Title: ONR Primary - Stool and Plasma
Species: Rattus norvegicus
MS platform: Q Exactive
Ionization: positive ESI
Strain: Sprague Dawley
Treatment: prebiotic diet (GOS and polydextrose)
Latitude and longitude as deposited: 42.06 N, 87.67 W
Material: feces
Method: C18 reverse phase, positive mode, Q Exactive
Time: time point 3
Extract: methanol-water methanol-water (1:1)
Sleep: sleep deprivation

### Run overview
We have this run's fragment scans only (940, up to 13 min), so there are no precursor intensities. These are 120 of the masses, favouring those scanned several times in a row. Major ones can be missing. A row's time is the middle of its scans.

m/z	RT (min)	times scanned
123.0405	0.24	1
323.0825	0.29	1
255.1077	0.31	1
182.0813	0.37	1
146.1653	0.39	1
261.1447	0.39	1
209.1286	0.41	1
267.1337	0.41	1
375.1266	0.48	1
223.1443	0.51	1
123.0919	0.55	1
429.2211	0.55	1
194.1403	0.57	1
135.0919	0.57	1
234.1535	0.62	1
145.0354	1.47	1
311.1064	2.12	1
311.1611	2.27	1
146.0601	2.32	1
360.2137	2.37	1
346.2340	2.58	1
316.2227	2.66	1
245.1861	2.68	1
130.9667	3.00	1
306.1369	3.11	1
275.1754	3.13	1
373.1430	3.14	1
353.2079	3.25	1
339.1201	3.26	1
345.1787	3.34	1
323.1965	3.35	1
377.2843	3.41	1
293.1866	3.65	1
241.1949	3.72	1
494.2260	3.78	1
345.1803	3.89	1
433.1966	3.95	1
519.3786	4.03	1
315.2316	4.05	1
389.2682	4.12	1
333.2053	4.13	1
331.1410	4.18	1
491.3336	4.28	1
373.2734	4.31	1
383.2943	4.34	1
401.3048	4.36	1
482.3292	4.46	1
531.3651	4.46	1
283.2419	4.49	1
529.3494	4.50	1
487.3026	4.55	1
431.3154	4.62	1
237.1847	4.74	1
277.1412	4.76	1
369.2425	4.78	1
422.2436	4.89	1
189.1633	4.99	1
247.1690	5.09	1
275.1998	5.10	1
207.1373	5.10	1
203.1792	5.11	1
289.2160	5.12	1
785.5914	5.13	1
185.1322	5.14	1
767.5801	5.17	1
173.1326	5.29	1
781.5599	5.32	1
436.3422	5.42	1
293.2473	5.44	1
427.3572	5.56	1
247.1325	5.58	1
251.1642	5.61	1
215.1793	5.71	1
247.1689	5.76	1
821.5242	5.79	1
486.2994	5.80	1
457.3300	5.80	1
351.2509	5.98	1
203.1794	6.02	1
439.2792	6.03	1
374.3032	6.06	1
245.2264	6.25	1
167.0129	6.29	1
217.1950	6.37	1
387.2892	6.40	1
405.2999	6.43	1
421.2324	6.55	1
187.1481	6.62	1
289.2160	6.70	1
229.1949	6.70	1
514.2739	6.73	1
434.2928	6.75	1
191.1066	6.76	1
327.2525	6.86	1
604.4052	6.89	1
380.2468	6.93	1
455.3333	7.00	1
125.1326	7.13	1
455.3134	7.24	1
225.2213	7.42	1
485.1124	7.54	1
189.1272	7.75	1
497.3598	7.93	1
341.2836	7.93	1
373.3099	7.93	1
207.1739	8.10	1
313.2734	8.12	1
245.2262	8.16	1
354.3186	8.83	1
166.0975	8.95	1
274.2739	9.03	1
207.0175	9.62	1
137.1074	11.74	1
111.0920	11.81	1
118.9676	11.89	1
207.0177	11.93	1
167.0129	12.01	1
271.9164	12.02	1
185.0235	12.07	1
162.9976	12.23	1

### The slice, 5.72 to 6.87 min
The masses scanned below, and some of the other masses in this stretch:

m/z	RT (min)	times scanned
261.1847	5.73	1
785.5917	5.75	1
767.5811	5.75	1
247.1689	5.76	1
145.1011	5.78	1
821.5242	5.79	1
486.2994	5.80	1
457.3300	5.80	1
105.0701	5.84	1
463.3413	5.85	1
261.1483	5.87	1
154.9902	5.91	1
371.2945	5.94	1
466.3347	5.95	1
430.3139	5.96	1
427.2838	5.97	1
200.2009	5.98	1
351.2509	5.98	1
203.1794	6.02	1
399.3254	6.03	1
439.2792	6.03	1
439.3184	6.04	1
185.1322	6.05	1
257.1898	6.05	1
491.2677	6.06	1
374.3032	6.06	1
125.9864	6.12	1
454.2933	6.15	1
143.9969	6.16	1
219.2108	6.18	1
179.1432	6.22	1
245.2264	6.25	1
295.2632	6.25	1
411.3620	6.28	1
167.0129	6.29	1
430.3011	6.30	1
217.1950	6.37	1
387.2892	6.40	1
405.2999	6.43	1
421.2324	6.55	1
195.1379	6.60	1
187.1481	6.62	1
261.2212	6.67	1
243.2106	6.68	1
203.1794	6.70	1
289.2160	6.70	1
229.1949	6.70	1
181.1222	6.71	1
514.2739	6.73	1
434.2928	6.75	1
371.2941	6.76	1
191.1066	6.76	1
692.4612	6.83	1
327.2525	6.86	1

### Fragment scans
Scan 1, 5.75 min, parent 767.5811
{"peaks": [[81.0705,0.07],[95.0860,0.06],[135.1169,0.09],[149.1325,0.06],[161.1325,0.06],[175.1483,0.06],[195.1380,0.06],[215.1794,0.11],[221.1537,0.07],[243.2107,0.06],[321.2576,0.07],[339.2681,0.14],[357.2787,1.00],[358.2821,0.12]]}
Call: [M+H]+ of C48H78O7; a weak lead is CC(CCC(=O)OC1CCC2(C)C(CCC3C2CC(O)C2(C)C(C(C)CCC(=O)O)CCC32)C1)C1CCC2C3CCC4CC(O)CCC4(C)C3CC(O)C12C or something close to it. Confidence 0.51.
Annotated peaks: 81.0705: C6H9+ | 95.0860: C7H11+ | 135.1169: C10H15+ | 149.1325: C11H17+ | 161.1325: C12H17+ | 175.1483: C13H19+ | 195.1380: C12H19O2+ | 215.1794: C16H23+ | 221.1537: C14H21O2+ | 243.2107: C18H27+ | 321.2576: C24H33+ | 339.2681: C24H35O+ | 357.2787: C24H37O2+

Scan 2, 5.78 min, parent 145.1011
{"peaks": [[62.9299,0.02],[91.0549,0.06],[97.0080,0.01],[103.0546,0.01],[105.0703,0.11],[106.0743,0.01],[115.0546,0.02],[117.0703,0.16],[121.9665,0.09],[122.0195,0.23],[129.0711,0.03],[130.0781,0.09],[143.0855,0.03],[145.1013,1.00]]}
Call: Composition C11H13+; not identified further. Confidence 1.00.
Annotated peaks: 91.0549: C7H7+ loss of C4H6 | 103.0546: C8H7+ loss of C3H6 | 105.0703: C8H9+ loss of C3H4 | 115.0546: C9H7+ loss of C2H6 | 117.0703: C9H9+ loss of C2H4 | 129.0711: C10H9+ loss of CH4 | 130.0781: C10H10+• | 145.1013: C11H13+ (precursor)
Ranked candidates for C11H14O [M+H-H2O]+: 4-methyl-1,2,3,4-tetrahydronaphthalen-1-ol, CC1CCC(O)c2ccccc21 (0.07) | 1-methyl-3,4-dihydro-2H-naphthalen-1-ol, CC1(O)CCCc2ccccc21 (0.07) | 2,2-dimethyl-1,3-dihydroinden-1-ol, CC1(C)Cc2ccccc2C1O (0.03) | other (0.83)

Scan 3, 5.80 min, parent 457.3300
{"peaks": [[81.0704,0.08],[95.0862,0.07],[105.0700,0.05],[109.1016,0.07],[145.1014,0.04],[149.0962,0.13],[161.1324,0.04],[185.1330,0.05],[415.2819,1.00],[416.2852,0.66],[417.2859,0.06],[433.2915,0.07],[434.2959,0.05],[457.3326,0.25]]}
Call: Tentative composition C27H46NaO4+. Confidence 0.58.
Annotated peaks: 81.0704: C6H9+ | 95.0862: C7H11+ | 105.0700: C8H9+ | 109.1016: C8H13+ | 145.1014: C11H13+ | 149.0962: C10H13O+ | 161.1324: C12H17+ | 185.1330: C14H17+ | 415.2819: C24H40NaO4+ loss of C3H6 | 457.3326: C27H46NaO4+ (precursor)
Ranked candidates for C27H46O4 [M+Na]+: CC(C)OC1CC2CC(O)CCC2(C)C2CCC3(C)C(C(C)CCC(=O)O)CCC3C12 (0.04) | CC(C)OC(=O)CCC(C)C1CCC2C3C(O)CC4CC(O)CCC4(C)C3CCC12C (0.03) | CC(C)OC(=O)CCC(C)C1CCC2C3CCC4CC(O)CCC4(C)C3CC(O)C12C (in silico) (0.03) | other (0.90)

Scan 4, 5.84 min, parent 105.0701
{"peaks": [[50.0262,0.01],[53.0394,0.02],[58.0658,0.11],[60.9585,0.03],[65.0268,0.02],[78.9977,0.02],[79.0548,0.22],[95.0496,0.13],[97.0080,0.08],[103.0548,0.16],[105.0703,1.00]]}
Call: Composition C8H9+; not identified further.

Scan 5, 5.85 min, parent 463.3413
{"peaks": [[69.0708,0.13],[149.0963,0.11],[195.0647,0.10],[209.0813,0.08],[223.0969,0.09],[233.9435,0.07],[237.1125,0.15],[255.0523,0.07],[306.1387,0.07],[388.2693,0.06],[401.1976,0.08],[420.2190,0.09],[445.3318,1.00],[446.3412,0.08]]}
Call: Tentative composition C28H47O5+. Confidence 0.66.
Annotated peaks: 69.0708: C5H9+ | 149.0963: C10H13O+ | 195.0647: C10H11O4+ | 209.0813: C11H13O4+ | 223.0969: C12H15O4+ | 237.1125: C13H17O4+ | 445.3318: C28H45O4+ loss of H2O

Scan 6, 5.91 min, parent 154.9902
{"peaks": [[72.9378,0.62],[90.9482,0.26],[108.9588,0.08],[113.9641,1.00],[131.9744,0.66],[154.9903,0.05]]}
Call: Reads as inorganic or metal-containing ion. Confidence 0.80.

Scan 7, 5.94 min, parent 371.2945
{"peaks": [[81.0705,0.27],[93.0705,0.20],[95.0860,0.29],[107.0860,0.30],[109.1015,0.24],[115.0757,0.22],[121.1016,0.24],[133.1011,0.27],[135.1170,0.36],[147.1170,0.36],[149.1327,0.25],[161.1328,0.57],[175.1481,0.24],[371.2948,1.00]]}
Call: [M+H-2H2O]+ of C25H42O4; probably Methyl Deoxycholate, COC(=O)CCC(C)C1CCC2C3CCC4CC(O)CCC4(C)C3CC(O)C12C or a near isomer. Confidence 0.84. Class: Steroids and steroid derivatives.
Annotated peaks: 81.0705: C6H9+ | 93.0705: C7H9+ | 95.0860: C7H11+ | 107.0860: C8H11+ | 109.1015: C8H13+ | 115.0757: C6H11O2+ | 121.1016: C9H13+ | 133.1011: C10H13+ | 135.1170: C10H15+ | 147.1170: C11H15+ | 149.1327: C11H17+ | 161.1328: C12H17+ | 175.1481: C13H19+ | 371.2948: C25H39O2+ (precursor)
Ranked candidates: Methyl Deoxycholate, COC(=O)CCC(C)C1CCC2C3CCC4CC(O)CCC4(C)C3CC(O)C12C as [M+H-2H2O]+ (0.25) | COC(=O)CCC(C)C1CCC2C3C(O)CC4CC(O)CCC4(C)C3CCC12C as [M+H-2H2O]+ (0.06) | COC(=O)CCC(C)C1CCC2C3CCC4C=CCCC4(C)C3CC(O)C12C as [M+H-H2O]+ (0.05) | COC(=O)CCC(C)C1CCC2C3CCC4CC(O)CCC4(C)C3C(O)CC12C as [M+H-2H2O]+ (0.05) | CC(CCC(=O)O)C1(C)CCC2C3C(O)CC4CC(O)CCC4(C)C3CCC21C as [M+H-2H2O]+ (0.03) | other (0.56)

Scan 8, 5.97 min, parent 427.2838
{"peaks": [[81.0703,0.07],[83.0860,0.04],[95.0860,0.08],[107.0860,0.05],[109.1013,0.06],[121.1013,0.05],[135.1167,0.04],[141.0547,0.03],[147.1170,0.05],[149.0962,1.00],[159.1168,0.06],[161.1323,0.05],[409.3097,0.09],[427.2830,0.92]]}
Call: Tentative composition C27H39O4+. Confidence 0.73.
Annotated peaks: 81.0703: C6H9+ | 95.0860: C7H11+ | 107.0860: C8H11+ | 109.1013: C8H13+ | 121.1013: C9H13+ | 135.1167: C10H15+ | 147.1170: C11H15+ | 149.0962: C10H13O+ | 159.1168: C12H15+ | 161.1323: C12H17+ | 427.2830: C27H39O4+ (precursor)

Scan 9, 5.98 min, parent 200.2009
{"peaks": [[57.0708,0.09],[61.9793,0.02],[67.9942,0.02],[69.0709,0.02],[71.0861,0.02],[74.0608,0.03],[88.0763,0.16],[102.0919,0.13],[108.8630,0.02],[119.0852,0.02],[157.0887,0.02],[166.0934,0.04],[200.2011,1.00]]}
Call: [M+H]+ of C12H25NO; probably Dodecanamide, CCCCCCCCCCCC(N)=O or a near isomer. Confidence 0.73. Class: Fatty Acyls.
Annotated peaks: 57.0708: C4H9+ | 69.0709: C5H9+ | 71.0861: C5H11+ | 74.0608: C3H8NO+ | 88.0763: C4H10NO+ | 102.0919: C5H12NO+ loss of C7H14 | 200.2011: C12H26NO+ (precursor)

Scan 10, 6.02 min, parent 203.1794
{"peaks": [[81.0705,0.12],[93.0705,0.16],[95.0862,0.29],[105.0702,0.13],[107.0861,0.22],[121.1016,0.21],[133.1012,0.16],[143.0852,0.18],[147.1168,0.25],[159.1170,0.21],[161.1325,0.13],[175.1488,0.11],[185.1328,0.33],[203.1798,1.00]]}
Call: Composition C15H23+; not identified further. Confidence 1.00.
Annotated peaks: 81.0705: C6H9+ | 93.0705: C7H9+ | 95.0862: C7H11+ | 105.0702: C8H9+ loss of C7H14 | 107.0861: C8H11+ loss of C7H12 | 121.1016: C9H13+ loss of C6H10 | 133.1012: C10H13+ loss of C5H10 | 147.1168: C11H15+ loss of C4H8 | 159.1170: C12H15+ loss of C3H8 | 161.1325: C12H17+ loss of C3H6 | 175.1488: C13H19+ loss of C2H4 | 203.1798: C15H23+ (precursor)

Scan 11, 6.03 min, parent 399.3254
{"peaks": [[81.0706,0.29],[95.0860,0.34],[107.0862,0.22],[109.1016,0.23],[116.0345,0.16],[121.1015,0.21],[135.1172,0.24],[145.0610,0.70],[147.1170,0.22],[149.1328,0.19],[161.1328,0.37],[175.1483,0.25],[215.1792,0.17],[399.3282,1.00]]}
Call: Composition C27H43O2+; not identified further. Confidence 1.00. Class: Steroids and steroid derivatives.
Annotated peaks: 81.0706: C6H9+ | 95.0860: C7H11+ | 107.0862: C8H11+ | 109.1016: C8H13+ | 121.1015: C9H13+ | 135.1172: C10H15+ | 147.1170: C11H15+ | 149.1328: C11H17+ | 161.1328: C12H17+ | 175.1483: C13H19+ | 215.1792: C16H23+ | 399.3282: C27H43O2+ (precursor)
Ranked candidates: 3beta,7beta-Dihydroxy-5beta-cholestan-26-oic acid, CC(CCCC(C)C1CCC2C3C(O)CC4CC(O)CCC4(C)C3CCC12C)C(=O)O as [M+H-2H2O]+ (0.11) | 3-hydroxy-5-cholestenoic acid, CC(CCCC(C)C1CCC2C3CC=C4CC(O)CCC4(C)C3CCC12C)C(=O)O as [M+H-H2O]+ (0.10) | other (0.79)

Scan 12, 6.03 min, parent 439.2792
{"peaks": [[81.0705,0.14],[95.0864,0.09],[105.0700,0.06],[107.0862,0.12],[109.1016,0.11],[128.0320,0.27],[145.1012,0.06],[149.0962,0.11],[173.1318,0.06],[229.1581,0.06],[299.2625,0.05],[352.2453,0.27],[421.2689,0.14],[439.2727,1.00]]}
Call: Precursor loses H2O to 421.2689. Small ions: 149.0962 C10H13O+, 145.1012 C11H13+, 109.1016 C8H13+, 107.0862 C8H11+, 105.0700 C8H9+, 95.0864 C7H11+, 81.0705 C6H9+.

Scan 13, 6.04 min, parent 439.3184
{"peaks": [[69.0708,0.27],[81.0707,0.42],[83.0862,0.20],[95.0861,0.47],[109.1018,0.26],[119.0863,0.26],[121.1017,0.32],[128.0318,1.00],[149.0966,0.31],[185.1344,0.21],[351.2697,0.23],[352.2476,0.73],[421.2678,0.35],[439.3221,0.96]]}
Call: Small ions: 149.0966 C10H13O+, 121.1017 C9H13+, 119.0863 C9H11+, 109.1018 C8H13+, 95.0861 C7H11+, 83.0862 C6H11+, 81.0707 C6H9+.

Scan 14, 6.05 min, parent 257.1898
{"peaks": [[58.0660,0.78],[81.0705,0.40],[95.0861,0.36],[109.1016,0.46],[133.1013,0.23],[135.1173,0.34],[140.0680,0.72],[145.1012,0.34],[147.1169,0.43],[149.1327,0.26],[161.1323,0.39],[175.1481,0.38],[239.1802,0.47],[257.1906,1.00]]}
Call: Composition C18H25O+; not identified further. Confidence 1.00.
Annotated peaks: 81.0705: C6H9+ | 95.0861: C7H11+ | 109.1016: C8H13+ | 133.1013: C10H13+ | 135.1173: C10H15+ | 145.1012: C11H13+ | 147.1169: C11H15+ | 149.1327: C11H17+ | 161.1323: C12H17+ loss of C6H8O | 175.1481: C13H19+ loss of C5H6O | 239.1802: C18H23+ loss of H2O | 257.1906: C18H25O+ (precursor)
Ranked candidates: Nandrolone, CC12CCC3C4CCC(=O)C=C4CCC3C1CCC2O as [M+H-H2O]+ (0.20) | CC12CCc3c(ccc4c3CCCC4)C1CCC2O as [M+H]+ (0.13) | OC12CC3C4CC5C6CC7CC5C(C4C1)C(C7)(C2)C63 as [M+H]+ (0.06) | CC12CCCC1c1ccc3c(c1CC2)CCC(O)C3 as [M+H]+ (0.06) | Cc1ccc2c(c1)CCC1C(C)(C=O)CCCC21C as [M+H]+ (in silico) (0.03) | other (0.52)

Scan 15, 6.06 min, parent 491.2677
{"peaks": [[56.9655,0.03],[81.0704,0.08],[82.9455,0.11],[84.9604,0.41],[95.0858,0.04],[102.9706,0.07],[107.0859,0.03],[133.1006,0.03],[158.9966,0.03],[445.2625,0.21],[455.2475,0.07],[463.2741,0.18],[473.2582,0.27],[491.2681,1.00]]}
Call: Precursor loses H2O to 473.2582, CO to 463.2741, 2 H2O to 455.2475, CH2O2 to 445.2625. Small ions: 107.0859 C8H11+, 95.0858 C7H11+, 81.0704 C6H9+.

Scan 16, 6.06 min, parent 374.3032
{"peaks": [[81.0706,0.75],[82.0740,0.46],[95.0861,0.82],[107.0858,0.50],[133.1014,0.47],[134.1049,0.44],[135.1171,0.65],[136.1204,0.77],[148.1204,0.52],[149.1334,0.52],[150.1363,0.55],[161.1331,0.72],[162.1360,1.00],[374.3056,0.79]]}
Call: Small ions: 161.1331 C12H17+, 149.1334 C11H17+, 135.1171 C10H15+, 133.1014 C10H13+, 107.0858 C8H11+, 95.0861 C7H11+, 81.0706 C6H9+.

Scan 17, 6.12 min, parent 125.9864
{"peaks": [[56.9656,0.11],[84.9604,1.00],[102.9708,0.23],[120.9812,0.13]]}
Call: Likely calcium adduct ion: CaC3H4NO2+. Confidence 0.65.

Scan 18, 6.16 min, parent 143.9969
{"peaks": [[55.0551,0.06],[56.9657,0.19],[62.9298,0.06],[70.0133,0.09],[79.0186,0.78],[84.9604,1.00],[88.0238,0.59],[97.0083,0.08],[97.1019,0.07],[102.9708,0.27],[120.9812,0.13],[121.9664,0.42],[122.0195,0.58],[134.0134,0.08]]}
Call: Small ions: 79.0186 C5H3O+.

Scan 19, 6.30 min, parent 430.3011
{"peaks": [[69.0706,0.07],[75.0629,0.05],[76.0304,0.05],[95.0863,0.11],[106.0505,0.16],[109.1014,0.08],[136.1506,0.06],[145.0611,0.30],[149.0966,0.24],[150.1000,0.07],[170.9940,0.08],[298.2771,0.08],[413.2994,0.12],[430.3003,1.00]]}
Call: Small ions: 149.0966 C10H13O+, 145.0611 C5H9N2O3+, 109.1014 C8H13+, 106.0505 C3H8NO3+, 95.0863 C7H11+, 69.0706 C5H9+.

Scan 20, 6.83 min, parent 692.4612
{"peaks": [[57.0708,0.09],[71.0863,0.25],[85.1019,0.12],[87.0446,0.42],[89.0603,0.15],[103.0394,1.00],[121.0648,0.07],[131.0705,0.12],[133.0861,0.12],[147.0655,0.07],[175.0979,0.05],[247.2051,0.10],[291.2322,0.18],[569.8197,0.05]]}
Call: [M+NH4]+ of C35H62O12; a weak lead is CCCCCCCCCc1ccc(OCCOCCOCCOCCOCCOCCOCCOCCOCCOCC(=O)O)cc1 or something close to it. Confidence 0.53.
Annotated peaks: 57.0708: C4H9+ | 71.0863: C5H11+ | 85.1019: C6H13+ | 87.0446: C4H7O2+ | 89.0603: C4H9O2+ | 103.0394: C4H7O3+ | 121.0648: C8H9O+ | 131.0705: C6H11O3+ | 133.0861: C6H13O3+ | 147.0655: C6H11O4+ | 175.0979: C8H15O4+ | 291.2322: C19H31O2+
Ranked candidates for C35H62O12 [M+NH4]+: CCCCCCCCCc1ccc(OCCOCCOCCOCCOCCOCCOCCOCCOCCOCC(=O)O)cc1 (0.42) | CCC(C)CCC(CC)c1ccc(OCCOCCOCCOCCOCCOCCOCCOCCOCCOCC(=O)O)cc1 (0.06) | other (0.52)

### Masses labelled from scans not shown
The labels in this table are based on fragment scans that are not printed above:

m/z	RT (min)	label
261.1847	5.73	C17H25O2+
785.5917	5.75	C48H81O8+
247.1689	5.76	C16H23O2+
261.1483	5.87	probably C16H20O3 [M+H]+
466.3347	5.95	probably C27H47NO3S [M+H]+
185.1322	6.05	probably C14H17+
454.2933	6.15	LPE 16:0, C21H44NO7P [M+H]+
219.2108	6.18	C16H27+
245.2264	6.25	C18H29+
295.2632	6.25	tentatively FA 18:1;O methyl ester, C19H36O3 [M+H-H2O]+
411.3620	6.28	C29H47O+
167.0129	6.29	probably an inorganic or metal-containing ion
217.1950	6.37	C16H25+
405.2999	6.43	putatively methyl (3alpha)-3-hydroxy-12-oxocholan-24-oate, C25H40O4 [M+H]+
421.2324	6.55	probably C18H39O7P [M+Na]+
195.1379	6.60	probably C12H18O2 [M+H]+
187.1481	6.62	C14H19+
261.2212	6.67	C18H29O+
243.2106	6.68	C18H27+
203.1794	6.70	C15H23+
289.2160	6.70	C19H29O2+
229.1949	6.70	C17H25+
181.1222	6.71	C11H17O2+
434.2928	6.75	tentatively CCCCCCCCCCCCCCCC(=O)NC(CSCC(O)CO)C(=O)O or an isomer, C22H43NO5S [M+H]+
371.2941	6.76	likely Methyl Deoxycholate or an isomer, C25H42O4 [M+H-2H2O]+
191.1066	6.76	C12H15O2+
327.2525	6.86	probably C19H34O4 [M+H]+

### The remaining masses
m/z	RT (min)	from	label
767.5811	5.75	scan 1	tentatively CC(CCC(=O)OC1CCC2(C)C(CCC3C2CC(O)C2(C)C(C(C)CCC(=O)O)CCC32)C1)C1CCC2C3CCC4CC(O)CCC4(C)C3CC(O)C12C or an isomer, C48H78O7 [M+H]+
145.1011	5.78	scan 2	C11H13+
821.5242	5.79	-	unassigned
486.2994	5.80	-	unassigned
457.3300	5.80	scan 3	tentatively C27H46NaO4+
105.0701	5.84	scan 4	probably C8H9+
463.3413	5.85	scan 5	tentatively C28H47O5+
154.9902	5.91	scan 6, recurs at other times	probably an inorganic or metal-containing ion (perhaps background, or a peak's tail)
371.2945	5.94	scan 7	likely Methyl Deoxycholate or an isomer, C25H42O4 [M+H-2H2O]+
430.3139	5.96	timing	probably [M+H-2H2O]+ of the molecule that gives 466.3347 (C27H47NO3S)
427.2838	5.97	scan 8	tentatively C27H39O4+
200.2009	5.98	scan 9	likely Dodecanamide or an isomer, C12H25NO [M+H]+, usually a lab contaminant
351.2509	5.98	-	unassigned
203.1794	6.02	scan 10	C15H23+
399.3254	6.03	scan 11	C27H43O2+
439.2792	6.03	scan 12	unassigned
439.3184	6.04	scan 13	unassigned
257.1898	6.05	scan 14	C18H25O+
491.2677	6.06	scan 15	unassigned
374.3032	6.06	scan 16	unassigned
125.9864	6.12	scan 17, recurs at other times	probably a calcium adduct ion (perhaps background, or a peak's tail)
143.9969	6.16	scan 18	unassigned
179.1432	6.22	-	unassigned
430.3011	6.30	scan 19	unassigned
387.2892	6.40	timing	probably [M+H-H2O]+ of the molecule that gives 405.2999 (C25H40O4)
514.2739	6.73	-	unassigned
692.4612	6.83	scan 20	tentatively CCCCCCCCCc1ccc(OCCOCCOCCOCCOCCOCCOCCOCCOCCOCC(=O)O)cc1 or an isomer, C35H62O12 [M+NH4]+, usually a lab contaminant

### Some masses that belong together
- At 5.95 min, 2 masses probably come from one molecule, C27H47NO3S: 466.3347 [M+H]+ and 430.3139 [M+H-2H2O]+.
- At 6.43 min, 2 masses probably come from one molecule, putatively methyl (3alpha)-3-hydroxy-12-oxocholan-24-oate (C25H40O4): 405.2999 [M+H]+ and 387.2892 [M+H-H2O]+.